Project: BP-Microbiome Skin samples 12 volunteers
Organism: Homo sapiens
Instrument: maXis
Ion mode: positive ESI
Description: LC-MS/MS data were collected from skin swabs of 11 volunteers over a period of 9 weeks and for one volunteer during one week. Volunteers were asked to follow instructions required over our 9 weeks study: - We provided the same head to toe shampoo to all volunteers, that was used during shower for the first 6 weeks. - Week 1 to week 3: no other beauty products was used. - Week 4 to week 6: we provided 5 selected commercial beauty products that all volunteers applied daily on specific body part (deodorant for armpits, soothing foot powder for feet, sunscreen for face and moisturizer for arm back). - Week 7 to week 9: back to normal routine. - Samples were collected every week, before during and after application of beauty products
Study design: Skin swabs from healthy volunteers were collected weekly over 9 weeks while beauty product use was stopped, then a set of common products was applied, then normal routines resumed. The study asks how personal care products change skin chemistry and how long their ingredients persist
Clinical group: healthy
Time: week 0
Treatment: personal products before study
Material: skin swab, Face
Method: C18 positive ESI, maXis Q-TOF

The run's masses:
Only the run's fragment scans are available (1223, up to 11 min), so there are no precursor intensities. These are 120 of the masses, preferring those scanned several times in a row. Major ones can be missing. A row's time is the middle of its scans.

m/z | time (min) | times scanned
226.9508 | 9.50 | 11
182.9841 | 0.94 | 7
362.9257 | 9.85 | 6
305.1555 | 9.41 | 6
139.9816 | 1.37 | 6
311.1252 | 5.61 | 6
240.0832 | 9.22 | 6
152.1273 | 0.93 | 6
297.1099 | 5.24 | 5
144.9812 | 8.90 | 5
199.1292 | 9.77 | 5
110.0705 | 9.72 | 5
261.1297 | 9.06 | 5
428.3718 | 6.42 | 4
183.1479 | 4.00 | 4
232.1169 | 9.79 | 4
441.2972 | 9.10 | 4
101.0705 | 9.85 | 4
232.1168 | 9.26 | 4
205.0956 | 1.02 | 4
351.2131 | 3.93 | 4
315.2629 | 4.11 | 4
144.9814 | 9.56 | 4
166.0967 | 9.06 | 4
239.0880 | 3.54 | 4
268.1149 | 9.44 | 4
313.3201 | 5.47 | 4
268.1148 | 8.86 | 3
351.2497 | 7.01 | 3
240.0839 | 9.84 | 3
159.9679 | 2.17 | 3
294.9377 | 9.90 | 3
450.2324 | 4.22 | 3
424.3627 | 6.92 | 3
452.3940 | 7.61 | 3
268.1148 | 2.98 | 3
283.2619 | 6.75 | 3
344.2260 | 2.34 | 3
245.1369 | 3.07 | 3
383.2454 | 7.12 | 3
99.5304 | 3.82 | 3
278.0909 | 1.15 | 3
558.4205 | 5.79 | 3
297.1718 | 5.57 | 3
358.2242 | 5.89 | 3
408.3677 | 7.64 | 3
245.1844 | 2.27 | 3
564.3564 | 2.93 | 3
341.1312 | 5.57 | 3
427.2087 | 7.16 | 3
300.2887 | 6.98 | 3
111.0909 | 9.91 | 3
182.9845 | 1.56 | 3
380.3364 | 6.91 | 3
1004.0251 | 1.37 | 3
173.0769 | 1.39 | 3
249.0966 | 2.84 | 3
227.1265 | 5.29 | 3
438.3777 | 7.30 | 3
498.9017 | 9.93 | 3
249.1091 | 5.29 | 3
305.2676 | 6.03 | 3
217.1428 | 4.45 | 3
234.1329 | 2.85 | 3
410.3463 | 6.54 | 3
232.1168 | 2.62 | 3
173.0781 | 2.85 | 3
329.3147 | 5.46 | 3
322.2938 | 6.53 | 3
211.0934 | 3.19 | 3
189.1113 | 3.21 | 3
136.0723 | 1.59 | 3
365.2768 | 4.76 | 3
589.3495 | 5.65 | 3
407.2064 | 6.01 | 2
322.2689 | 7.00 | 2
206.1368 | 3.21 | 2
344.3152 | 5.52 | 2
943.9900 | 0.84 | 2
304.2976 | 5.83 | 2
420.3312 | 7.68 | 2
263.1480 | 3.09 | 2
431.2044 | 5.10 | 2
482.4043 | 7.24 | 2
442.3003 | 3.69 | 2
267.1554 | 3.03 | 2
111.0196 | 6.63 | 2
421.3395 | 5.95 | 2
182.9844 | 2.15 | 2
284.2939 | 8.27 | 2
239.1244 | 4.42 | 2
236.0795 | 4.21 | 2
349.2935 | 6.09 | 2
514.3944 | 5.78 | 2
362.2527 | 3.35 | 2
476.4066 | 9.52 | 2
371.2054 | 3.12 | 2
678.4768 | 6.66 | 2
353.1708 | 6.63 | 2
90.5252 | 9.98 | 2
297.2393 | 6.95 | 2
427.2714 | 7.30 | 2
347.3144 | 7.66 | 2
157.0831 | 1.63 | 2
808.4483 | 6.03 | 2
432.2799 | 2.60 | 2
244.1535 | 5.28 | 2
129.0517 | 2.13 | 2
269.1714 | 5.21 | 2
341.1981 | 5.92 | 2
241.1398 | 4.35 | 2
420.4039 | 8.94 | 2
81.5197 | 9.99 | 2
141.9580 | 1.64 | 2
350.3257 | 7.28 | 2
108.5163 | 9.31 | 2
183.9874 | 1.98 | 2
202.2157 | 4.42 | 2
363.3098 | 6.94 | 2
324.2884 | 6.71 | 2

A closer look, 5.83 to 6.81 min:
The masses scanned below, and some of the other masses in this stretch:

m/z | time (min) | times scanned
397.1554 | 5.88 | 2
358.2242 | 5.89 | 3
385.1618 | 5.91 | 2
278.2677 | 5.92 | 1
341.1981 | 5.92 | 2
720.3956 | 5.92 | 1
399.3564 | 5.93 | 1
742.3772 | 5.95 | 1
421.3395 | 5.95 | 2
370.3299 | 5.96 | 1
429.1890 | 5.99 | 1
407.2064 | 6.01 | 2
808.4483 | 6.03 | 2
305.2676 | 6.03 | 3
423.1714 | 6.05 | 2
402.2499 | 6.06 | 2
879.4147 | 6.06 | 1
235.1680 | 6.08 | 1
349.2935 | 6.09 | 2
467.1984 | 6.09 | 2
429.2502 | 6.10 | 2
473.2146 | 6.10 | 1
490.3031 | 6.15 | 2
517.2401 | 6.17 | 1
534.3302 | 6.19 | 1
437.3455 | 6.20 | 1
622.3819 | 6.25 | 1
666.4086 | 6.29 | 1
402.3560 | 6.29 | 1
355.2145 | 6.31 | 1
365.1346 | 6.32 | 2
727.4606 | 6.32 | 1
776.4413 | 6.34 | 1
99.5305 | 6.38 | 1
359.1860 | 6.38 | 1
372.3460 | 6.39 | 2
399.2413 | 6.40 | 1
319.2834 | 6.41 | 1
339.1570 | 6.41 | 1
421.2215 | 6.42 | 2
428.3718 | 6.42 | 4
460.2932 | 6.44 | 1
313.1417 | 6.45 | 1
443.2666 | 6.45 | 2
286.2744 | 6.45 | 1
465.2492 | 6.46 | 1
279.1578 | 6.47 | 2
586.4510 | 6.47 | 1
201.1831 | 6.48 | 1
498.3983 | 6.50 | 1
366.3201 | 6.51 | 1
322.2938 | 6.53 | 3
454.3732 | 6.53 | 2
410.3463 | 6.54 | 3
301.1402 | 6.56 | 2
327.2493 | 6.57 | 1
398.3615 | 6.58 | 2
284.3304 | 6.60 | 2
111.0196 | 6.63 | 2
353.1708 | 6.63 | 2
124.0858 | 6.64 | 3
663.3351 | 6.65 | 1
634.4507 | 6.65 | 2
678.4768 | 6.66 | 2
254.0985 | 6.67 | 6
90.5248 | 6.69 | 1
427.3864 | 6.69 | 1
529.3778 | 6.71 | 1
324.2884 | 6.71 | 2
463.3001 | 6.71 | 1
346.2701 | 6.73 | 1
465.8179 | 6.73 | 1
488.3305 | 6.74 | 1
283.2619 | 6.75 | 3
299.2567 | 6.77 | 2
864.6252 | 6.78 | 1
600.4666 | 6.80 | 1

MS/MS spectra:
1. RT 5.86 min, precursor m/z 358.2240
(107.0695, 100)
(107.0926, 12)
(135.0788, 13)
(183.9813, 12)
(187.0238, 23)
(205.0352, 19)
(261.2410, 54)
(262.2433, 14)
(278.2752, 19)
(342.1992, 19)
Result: Best ion formula, uncertain: C15H36NO6S+. This scan alone may not settle the call.

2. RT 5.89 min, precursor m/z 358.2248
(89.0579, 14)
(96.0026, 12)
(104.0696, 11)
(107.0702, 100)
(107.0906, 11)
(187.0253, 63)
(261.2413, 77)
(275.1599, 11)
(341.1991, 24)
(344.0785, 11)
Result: Tentatively 2-(2-undecoxyethoxy)ethyl hydrogen sulfate, CCCCCCCCCCCOCCOCCOS(=O)(=O)O or a related isomer (C15H32O6S, [M+NH4]+). This scan alone may not settle the call.
Fragment ions:
- 107.0702 C4H11O3+
- 261.2413 C15H33O3+ (loss of H3NO3S)
- 341.1991 C15H33O6S+ (loss of NH3)

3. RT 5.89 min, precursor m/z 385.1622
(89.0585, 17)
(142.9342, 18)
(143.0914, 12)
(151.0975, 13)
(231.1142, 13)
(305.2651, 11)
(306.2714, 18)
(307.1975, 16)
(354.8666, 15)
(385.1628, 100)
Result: Elutes with scan 2, and together they fit one molecule, C15H32O6S, as [M+NH4]+ there and [M+2Na-H]+ here. From this scan alone: By mass alone: 143.0914 C5H11N4O+, 89.0585 C4H9O2+. Commonly read as 89.0585 (polyethylene glycol unit), though other structures fit.

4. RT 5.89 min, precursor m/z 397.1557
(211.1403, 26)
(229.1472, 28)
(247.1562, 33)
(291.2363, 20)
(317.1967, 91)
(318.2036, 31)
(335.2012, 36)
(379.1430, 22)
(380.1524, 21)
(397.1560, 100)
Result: Precursor loses H2O to 379.1430, SO3 to 317.1967.

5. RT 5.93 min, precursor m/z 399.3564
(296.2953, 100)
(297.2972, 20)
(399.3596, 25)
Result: [M+H]+ of C23H46N2O3; probably pendecamaine, CCCCCCCCCCCCCCCC(=O)NCCC[N+](C)(C)CC(=O)[O-] or a near isomer. Likely class: Carboxylic acids and derivatives.
Fragment ions:
- 296.2953 C19H38NO+ (loss of C4H9NO2)
- 399.3596 C23H47N2O3+ (precursor)

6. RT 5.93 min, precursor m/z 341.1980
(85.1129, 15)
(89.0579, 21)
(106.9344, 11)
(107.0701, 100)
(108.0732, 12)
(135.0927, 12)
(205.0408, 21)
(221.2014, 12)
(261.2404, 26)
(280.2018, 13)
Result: Elutes with scan 2, and the two masses fit one molecule, C15H32O6S, as [M+NH4]+ there and [M+H]+ here. Tentatively 2-(2-undecoxyethoxy)ethyl hydrogen sulfate, CCCCCCCCCCCOCCOCCOS(=O)(=O)O or a related isomer (C15H32O6S, [M+H]+). This scan alone may not settle the call.
Fragment ions:
- 107.0701 C4H11O3+
- 261.2404 C15H33O3+ (loss of SO3)

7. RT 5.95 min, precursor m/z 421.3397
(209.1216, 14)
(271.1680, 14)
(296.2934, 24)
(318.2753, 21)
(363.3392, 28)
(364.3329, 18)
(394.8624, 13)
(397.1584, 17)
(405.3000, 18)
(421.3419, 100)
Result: Appears at about the same time as scan 5, and the two masses fit one molecule, C23H46N2O3, as [M+H]+ there and [M+Na]+ here. That would make the ion C23H46N2NaO3+.

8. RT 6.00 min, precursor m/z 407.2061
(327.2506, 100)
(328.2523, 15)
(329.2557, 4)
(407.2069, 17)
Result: Ion C17H36NaO7S+, likely [M+Na]+ of C17H36O7S; structure open. Likely class: Organic sulfuric acids and derivatives.
Candidates for C17H36O7S [M+Na]+, with the chance of each:
- 46% 2-[2-(2-undecoxyethoxy)ethoxy]ethyl hydrogen sulfate, CCCCCCCCCCCOCCOCCOCCOS(=O)(=O)O
- 54% something else
Fragment ions:
- 327.2506 C17H36NaO4+ (loss of SO3)
- 407.2069 C17H36NaO7S+ (precursor)

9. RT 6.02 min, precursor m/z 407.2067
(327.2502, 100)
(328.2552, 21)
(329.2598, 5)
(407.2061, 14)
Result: Ion C17H36NaO7S+, likely [M+Na]+ of C17H36O7S; structure open. Another ion of the same compound would help confirm this.
Fragment ions:
- 327.2502 C17H36NaO4+ (loss of SO3)
- 407.2061 C17H36NaO7S+ (precursor)

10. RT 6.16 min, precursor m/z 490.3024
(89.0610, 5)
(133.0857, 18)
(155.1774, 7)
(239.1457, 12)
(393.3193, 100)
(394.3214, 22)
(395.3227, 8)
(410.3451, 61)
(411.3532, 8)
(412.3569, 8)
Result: Ion C21H48NO9S+, likely [M+NH4]+ of C21H44O9S; structure open.
Candidates for C21H44O9S [M+NH4]+, with the chance of each:
- 17% CCCCCCCCCCCOCCOCCOCCOCCOCCOS(=O)(=O)O (in silico)
- 83% something else
Fragment ions:
- 89.0610 C4H9O2+
- 133.0857 C6H13O3+
- 239.1457 C14H23OS+
- 393.3193 C21H45O6+ (loss of H3NO3S)

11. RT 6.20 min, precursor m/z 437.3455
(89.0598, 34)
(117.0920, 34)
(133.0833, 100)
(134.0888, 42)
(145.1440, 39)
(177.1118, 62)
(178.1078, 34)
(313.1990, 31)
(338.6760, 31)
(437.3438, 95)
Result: By mass alone: 145.1440 C6H17N4+, 117.0920 C6H13O2+, 89.0598 C4H9O2+. Commonly read as 89.0598 (polyethylene glycol unit), though other structures fit.

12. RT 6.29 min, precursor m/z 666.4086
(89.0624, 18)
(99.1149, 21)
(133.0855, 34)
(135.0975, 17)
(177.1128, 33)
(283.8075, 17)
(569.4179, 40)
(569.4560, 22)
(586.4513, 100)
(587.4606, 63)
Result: Precursor loses SO3 to 586.4513.

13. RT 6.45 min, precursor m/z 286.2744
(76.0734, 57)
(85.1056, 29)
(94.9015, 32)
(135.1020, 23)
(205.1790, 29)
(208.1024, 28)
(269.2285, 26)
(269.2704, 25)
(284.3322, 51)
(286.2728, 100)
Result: Best ion formula, uncertain: C17H36NO2+. This scan alone may not settle the call.

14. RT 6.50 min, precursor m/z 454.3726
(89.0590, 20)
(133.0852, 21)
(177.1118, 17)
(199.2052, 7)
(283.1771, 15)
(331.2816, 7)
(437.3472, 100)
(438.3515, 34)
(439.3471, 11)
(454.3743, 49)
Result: Ion C23H52NO7+, likely [M+NH4]+ of C23H48O7; structure open. Likely class: Organooxygen compounds.
Candidates for C23H48O7 [M+NH4]+, with the chance of each:
- 50% CCCCCCCCCCCOCCOCCOCCOCCOCCOCCO
- 50% something else
Fragment ions:
- 89.0590 C4H9O2+
- 133.0852 C6H13O3+
- 177.1118 C8H17O4+
- 199.2052 C13H27O+
- 283.1771 C12H27O7+ (loss of C11H25N)
- 437.3472 C23H49O7+ (loss of NH3)
- 454.3743 C23H52NO7+ (precursor)

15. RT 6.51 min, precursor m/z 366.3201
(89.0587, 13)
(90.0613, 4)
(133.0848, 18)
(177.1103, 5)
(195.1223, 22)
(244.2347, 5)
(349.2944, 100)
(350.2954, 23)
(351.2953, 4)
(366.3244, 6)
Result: Ion C19H44NO5+, likely [M+NH4]+ of C19H40O5; structure open. Likely class: Organooxygen compounds.
Candidates for C19H40O5 [M+NH4]+, with the chance of each:
- 16% 2-[2-[2-(2-undecoxyethoxy)ethoxy]ethoxy]ethanol, CCCCCCCCCCCOCCOCCOCCOCCO
- 6% 2-[2-[2-[2-(9-methyldecoxy)ethoxy]ethoxy]ethoxy]ethanol, CC(C)CCCCCCCCOCCOCCOCCOCCO
- 4% 2-[2-[2-[2-(8-methyldecoxy)ethoxy]ethoxy]ethoxy]ethanol, CCC(C)CCCCCCCOCCOCCOCCOCCO
- 74% something else
Fragment ions:
- 195.1223 C8H19O5+ (loss of C11H25N)
- 349.2944 C19H41O5+ (loss of NH3)
- 366.3244 C19H44NO5+ (precursor)

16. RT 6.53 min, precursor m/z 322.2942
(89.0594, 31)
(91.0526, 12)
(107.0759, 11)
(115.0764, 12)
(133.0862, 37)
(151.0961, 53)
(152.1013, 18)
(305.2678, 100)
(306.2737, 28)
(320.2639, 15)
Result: Tentatively 2-[2-(2-undecoxyethoxy)ethoxy]ethanol, CCCCCCCCCCCOCCOCCOCCO or a related isomer (C17H36O4, [M+NH4]+). This scan alone may not settle the call.
Fragment ions:
- 115.0764 C6H11O2+
- 151.0961 C6H15O4+ (loss of C11H25N)
- 305.2678 C17H37O4+ (loss of NH3)

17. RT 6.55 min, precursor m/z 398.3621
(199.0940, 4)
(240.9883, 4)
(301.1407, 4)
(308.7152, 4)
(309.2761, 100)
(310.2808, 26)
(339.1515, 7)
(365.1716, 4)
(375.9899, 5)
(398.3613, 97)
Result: Best ion formula, uncertain: C24H48NO3+. This scan alone may not settle the call.
Fragment ions:
- 309.2761 C20H37O2+ (loss of C4H11NO)
- 398.3613 C24H48NO3+ (precursor)

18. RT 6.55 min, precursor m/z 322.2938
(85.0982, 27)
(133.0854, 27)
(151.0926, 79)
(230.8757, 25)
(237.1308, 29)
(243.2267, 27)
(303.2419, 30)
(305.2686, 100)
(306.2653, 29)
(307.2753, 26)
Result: Best ion formula, uncertain: C17H40NO4+. This scan alone may not settle the call. Much of the strong signal is not assigned to this ion.

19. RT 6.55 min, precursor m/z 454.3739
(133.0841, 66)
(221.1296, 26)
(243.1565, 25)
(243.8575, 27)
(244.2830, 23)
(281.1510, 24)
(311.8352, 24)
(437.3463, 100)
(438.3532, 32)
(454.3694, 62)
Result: The ion is C23H52NO7+. This scan alone may not settle the call. Much of the strong signal is not assigned to this ion.

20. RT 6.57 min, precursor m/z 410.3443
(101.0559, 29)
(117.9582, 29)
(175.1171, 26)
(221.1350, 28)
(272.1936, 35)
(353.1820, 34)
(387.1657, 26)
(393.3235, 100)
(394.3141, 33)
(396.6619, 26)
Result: The ion is C21H48NO6+. This scan alone may not settle the call. Much of the strong signal is not assigned to this ion.

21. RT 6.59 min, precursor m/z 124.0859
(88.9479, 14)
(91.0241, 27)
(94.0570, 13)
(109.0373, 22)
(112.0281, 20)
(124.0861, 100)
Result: Best ion formula, uncertain: C6H10N3+. This scan alone may not settle the call.

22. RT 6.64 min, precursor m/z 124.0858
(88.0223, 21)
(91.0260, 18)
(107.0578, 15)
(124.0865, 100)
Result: Best ion formula, uncertain: C6H10N3+. This scan alone may not settle the call.

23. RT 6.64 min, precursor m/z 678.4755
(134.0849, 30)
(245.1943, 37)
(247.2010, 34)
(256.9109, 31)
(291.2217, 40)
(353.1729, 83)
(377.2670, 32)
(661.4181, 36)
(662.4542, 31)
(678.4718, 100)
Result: Best ion formula, uncertain: C35H68NO11+. This scan alone may not settle the call. Much of the strong signal is not assigned to this ion.

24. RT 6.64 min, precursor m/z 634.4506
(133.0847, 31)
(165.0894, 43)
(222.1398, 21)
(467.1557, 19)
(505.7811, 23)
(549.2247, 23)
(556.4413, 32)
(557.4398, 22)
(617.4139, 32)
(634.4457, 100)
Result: Best ion formula, uncertain: C33H64NO10+. This scan alone may not settle the call.

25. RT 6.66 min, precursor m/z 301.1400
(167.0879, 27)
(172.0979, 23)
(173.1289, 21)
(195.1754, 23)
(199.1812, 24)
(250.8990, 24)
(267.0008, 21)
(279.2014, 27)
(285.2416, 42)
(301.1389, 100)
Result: Best ion formula, uncertain: C16H22NaO4+. This scan alone may not settle the call. Much of the strong signal is not assigned to this ion.

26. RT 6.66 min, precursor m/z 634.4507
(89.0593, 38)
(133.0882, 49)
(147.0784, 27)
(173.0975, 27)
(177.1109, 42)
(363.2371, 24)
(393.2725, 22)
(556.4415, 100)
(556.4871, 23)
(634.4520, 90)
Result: Best ion formula, uncertain: C33H64NO10+.

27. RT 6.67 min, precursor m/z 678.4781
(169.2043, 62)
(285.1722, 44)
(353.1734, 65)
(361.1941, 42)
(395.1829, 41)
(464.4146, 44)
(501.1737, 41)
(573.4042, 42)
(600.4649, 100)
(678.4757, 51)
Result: Best ion formula, uncertain: C35H68NO11+. This scan alone may not settle the call.

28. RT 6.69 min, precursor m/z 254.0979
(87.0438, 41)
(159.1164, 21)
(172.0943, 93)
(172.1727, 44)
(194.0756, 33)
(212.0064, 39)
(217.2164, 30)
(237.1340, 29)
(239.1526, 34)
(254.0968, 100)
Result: Precursor loses C2H4O2 to 194.0756. By mass alone: 87.0438 C4H7O2+.

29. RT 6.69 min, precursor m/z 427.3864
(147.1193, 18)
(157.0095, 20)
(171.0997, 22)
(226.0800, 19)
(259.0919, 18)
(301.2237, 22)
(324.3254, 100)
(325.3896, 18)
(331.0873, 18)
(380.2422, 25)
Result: The ion is C25H51N2O3+. This scan alone may not settle the call. Much of the strong signal is not assigned to this ion.

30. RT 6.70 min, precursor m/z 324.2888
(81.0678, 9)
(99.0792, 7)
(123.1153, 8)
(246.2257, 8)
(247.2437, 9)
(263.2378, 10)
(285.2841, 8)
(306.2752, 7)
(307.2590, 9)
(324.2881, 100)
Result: Best ion formula, uncertain: C20H38NO2+.

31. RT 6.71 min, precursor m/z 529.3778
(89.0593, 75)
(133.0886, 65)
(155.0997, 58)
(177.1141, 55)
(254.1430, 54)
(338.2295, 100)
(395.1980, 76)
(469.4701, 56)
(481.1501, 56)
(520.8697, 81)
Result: Best ion formula, uncertain: C29H53O8+. Another ion of the same compound would help confirm this. Much of the strong signal is not assigned to this ion.

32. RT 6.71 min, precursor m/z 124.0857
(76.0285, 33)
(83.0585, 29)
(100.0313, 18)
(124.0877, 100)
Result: Best ion formula, uncertain: C6H10N3+. This scan alone may not settle the call.

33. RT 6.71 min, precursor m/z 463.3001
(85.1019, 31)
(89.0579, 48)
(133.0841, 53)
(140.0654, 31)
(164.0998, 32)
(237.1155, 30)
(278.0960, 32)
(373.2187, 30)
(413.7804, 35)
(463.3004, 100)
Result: Best ion formula, uncertain: C25H44NaO6+. Another ion of the same compound would help confirm this. Much of the strong signal is not assigned to this ion.

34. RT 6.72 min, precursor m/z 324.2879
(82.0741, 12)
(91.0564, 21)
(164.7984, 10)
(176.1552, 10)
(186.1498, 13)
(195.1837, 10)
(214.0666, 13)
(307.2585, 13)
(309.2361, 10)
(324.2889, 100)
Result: Best ion formula, uncertain: C20H38NO2+. This scan alone may not settle the call.

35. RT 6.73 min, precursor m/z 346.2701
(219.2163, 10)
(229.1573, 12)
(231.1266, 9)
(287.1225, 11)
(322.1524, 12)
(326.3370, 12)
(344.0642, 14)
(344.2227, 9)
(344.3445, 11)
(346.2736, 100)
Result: Best ion formula, uncertain: C20H37NNaO2+. Another ion of the same compound would help confirm this.

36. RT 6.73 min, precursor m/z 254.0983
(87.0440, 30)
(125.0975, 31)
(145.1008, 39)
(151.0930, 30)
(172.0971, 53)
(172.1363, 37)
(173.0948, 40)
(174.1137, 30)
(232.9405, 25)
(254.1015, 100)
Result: By mass alone: 87.0440 C4H7O2+.

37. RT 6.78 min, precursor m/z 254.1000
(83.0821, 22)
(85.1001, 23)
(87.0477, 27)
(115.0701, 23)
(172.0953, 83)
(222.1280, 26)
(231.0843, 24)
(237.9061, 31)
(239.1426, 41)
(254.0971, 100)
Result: Tentatively 2-[acetyl(2-acetyloxyethyl)amino]ethyl acetate, CC(=O)OCCN(CCOC(C)=O)C(C)=O (C10H17NO5, [M+Na]+).

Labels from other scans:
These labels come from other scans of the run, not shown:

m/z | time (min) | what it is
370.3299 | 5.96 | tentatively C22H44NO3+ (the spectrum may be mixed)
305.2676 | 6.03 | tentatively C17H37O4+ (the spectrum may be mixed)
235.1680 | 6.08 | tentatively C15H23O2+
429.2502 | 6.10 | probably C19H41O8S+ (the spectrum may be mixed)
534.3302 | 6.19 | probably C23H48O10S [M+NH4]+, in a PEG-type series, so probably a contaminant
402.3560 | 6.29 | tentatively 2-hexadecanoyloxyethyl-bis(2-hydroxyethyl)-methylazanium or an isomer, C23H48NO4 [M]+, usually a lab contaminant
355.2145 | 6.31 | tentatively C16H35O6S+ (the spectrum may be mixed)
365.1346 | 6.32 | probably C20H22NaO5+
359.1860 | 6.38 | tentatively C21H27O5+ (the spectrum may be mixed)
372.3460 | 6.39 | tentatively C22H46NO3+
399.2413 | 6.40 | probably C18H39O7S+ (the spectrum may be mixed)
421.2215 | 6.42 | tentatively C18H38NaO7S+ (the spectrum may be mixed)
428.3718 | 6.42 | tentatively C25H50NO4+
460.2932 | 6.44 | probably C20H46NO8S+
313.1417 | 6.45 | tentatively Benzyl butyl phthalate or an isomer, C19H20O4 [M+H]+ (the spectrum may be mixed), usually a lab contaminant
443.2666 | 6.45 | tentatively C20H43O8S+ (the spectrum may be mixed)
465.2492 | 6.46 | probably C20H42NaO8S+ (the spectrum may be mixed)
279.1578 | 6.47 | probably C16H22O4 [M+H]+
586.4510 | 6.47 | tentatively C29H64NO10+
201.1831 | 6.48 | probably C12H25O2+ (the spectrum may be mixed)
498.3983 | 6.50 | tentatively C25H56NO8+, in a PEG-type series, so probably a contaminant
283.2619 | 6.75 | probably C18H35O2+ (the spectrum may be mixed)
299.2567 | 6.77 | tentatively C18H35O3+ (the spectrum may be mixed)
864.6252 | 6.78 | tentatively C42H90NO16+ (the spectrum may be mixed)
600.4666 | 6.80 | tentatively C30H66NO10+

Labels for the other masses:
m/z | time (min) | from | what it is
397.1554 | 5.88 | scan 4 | unknown
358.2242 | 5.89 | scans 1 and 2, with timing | probably [M+NH4]+ of the molecule that gives 341.1981 (tentatively 2-(2-undecoxyethoxy)ethyl hydrogen sulfate or an isomer), usually a lab contaminant
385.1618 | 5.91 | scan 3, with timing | probably [M+2Na-H]+ of the molecule that gives 341.1981 (tentatively 2-(2-undecoxyethoxy)ethyl hydrogen sulfate or an isomer), usually a lab contaminant
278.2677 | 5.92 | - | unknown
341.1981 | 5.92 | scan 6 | tentatively 2-(2-undecoxyethoxy)ethyl hydrogen sulfate or an isomer, C15H32O6S [M+H]+, usually a lab contaminant
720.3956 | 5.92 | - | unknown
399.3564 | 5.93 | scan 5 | likely pendecamaine or an isomer, C23H46N2O3 [M+H]+, usually a lab contaminant
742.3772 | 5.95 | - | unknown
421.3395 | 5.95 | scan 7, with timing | probably [M+Na]+ of the molecule that gives 399.3564 (likely pendecamaine or an isomer), usually a lab contaminant
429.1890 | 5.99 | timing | probably [M+2Na-H]+ of the molecule that gives 407.2064 (C17H36O7S)
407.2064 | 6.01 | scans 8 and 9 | probably C17H36O7S [M+Na]+
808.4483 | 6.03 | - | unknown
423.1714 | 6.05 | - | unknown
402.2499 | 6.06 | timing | probably [M+NH4]+ of the molecule that gives 407.2064 (C17H36O7S)
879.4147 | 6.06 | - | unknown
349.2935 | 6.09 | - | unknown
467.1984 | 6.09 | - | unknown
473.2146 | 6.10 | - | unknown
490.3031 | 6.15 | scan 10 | probably C21H44O9S [M+NH4]+, in a PEG-type series, so probably a contaminant
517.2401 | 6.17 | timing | probably [M+2Na-H]+ of the molecule that gives 490.3031 (C21H44O9S), in a PEG-type series, so probably a contaminant
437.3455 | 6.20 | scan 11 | unknown
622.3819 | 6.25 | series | probably a PEG-type polymer or detergent, one of a series with steps of C2H4O
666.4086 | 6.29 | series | probably a PEG-type polymer or detergent, one of a series with steps of C2H4O
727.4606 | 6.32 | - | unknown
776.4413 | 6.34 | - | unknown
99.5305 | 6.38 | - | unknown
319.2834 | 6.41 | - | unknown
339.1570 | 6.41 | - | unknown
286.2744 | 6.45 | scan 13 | tentatively C17H36NO2+
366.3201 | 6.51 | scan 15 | probably C19H40O5 [M+NH4]+, in a PEG-type series, so probably a contaminant
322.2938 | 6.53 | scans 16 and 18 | tentatively 2-[2-(2-undecoxyethoxy)ethoxy]ethanol or an isomer, C17H36O4 [M+NH4]+, usually a lab contaminant
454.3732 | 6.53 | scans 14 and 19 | probably C23H48O7 [M+NH4]+, in a PEG-type series, so probably a contaminant
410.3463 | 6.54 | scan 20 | probably C21H48NO6+ (the spectrum may be mixed), in a PEG-type series, so probably a contaminant
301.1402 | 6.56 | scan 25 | tentatively C16H22NaO4+ (the spectrum may be mixed)
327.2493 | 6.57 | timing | probably [M+Na]+ of the molecule that gives 322.2938 (tentatively 2-[2-(2-undecoxyethoxy)ethoxy]ethanol or an isomer), usually a lab contaminant
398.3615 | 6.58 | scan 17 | tentatively C24H48NO3+
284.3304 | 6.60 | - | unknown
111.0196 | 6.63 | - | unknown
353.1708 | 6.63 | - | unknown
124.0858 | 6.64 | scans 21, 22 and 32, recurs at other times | tentatively C6H10N3+ (perhaps background, or a peak's tail)
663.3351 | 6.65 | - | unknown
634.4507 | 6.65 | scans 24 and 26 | tentatively C33H64NO10+
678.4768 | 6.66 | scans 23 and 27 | tentatively C35H68NO11+ (the spectrum may be mixed)
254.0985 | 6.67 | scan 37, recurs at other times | tentatively 2-[acetyl(2-acetyloxyethyl)amino]ethyl acetate, C10H17NO5 [M+Na]+, usually a lab contaminant (perhaps background, or a peak's tail)
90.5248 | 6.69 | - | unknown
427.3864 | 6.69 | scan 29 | probably C25H51N2O3+ (the spectrum may be mixed)
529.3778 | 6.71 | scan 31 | tentatively C29H53O8+ (the spectrum may be mixed)
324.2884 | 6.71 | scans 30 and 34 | tentatively C20H38NO2+
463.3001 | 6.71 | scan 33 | tentatively C25H44NaO6+ (the spectrum may be mixed)
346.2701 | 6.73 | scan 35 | tentatively C20H37NNaO2+
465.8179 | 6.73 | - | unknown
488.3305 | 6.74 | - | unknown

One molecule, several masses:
- At 5.92 min, 3 masses probably come from one molecule, tentatively 2-(2-undecoxyethoxy)ethyl hydrogen sulfate or an isomer (C15H32O6S), usually a lab contaminant: 341.1981 [M+H]+, 358.2242 [M+NH4]+ and 385.1618 [M+2Na-H]+.
- At 5.93 min, 2 masses probably come from one molecule, likely pendecamaine or an isomer (C23H46N2O3), usually a lab contaminant: 399.3564 [M+H]+ and 421.3395 [M+Na]+.
- At 6.01 min, 3 masses probably come from one molecule, C17H36O7S: 407.2064 [M+Na]+, 402.2499 [M+NH4]+ and 429.1890 [M+2Na-H]+.
- At 6.15 min, 2 masses probably come from one molecule, C21H44O9S, in a PEG-type series, so probably a contaminant: 490.3031 [M+NH4]+ and 517.2401 [M+2Na-H]+.
- At 6.53 min, 2 masses probably come from one molecule, tentatively 2-[2-(2-undecoxyethoxy)ethoxy]ethanol or an isomer (C17H36O4), usually a lab contaminant: 322.2938 [M+NH4]+ and 327.2493 [M+Na]+.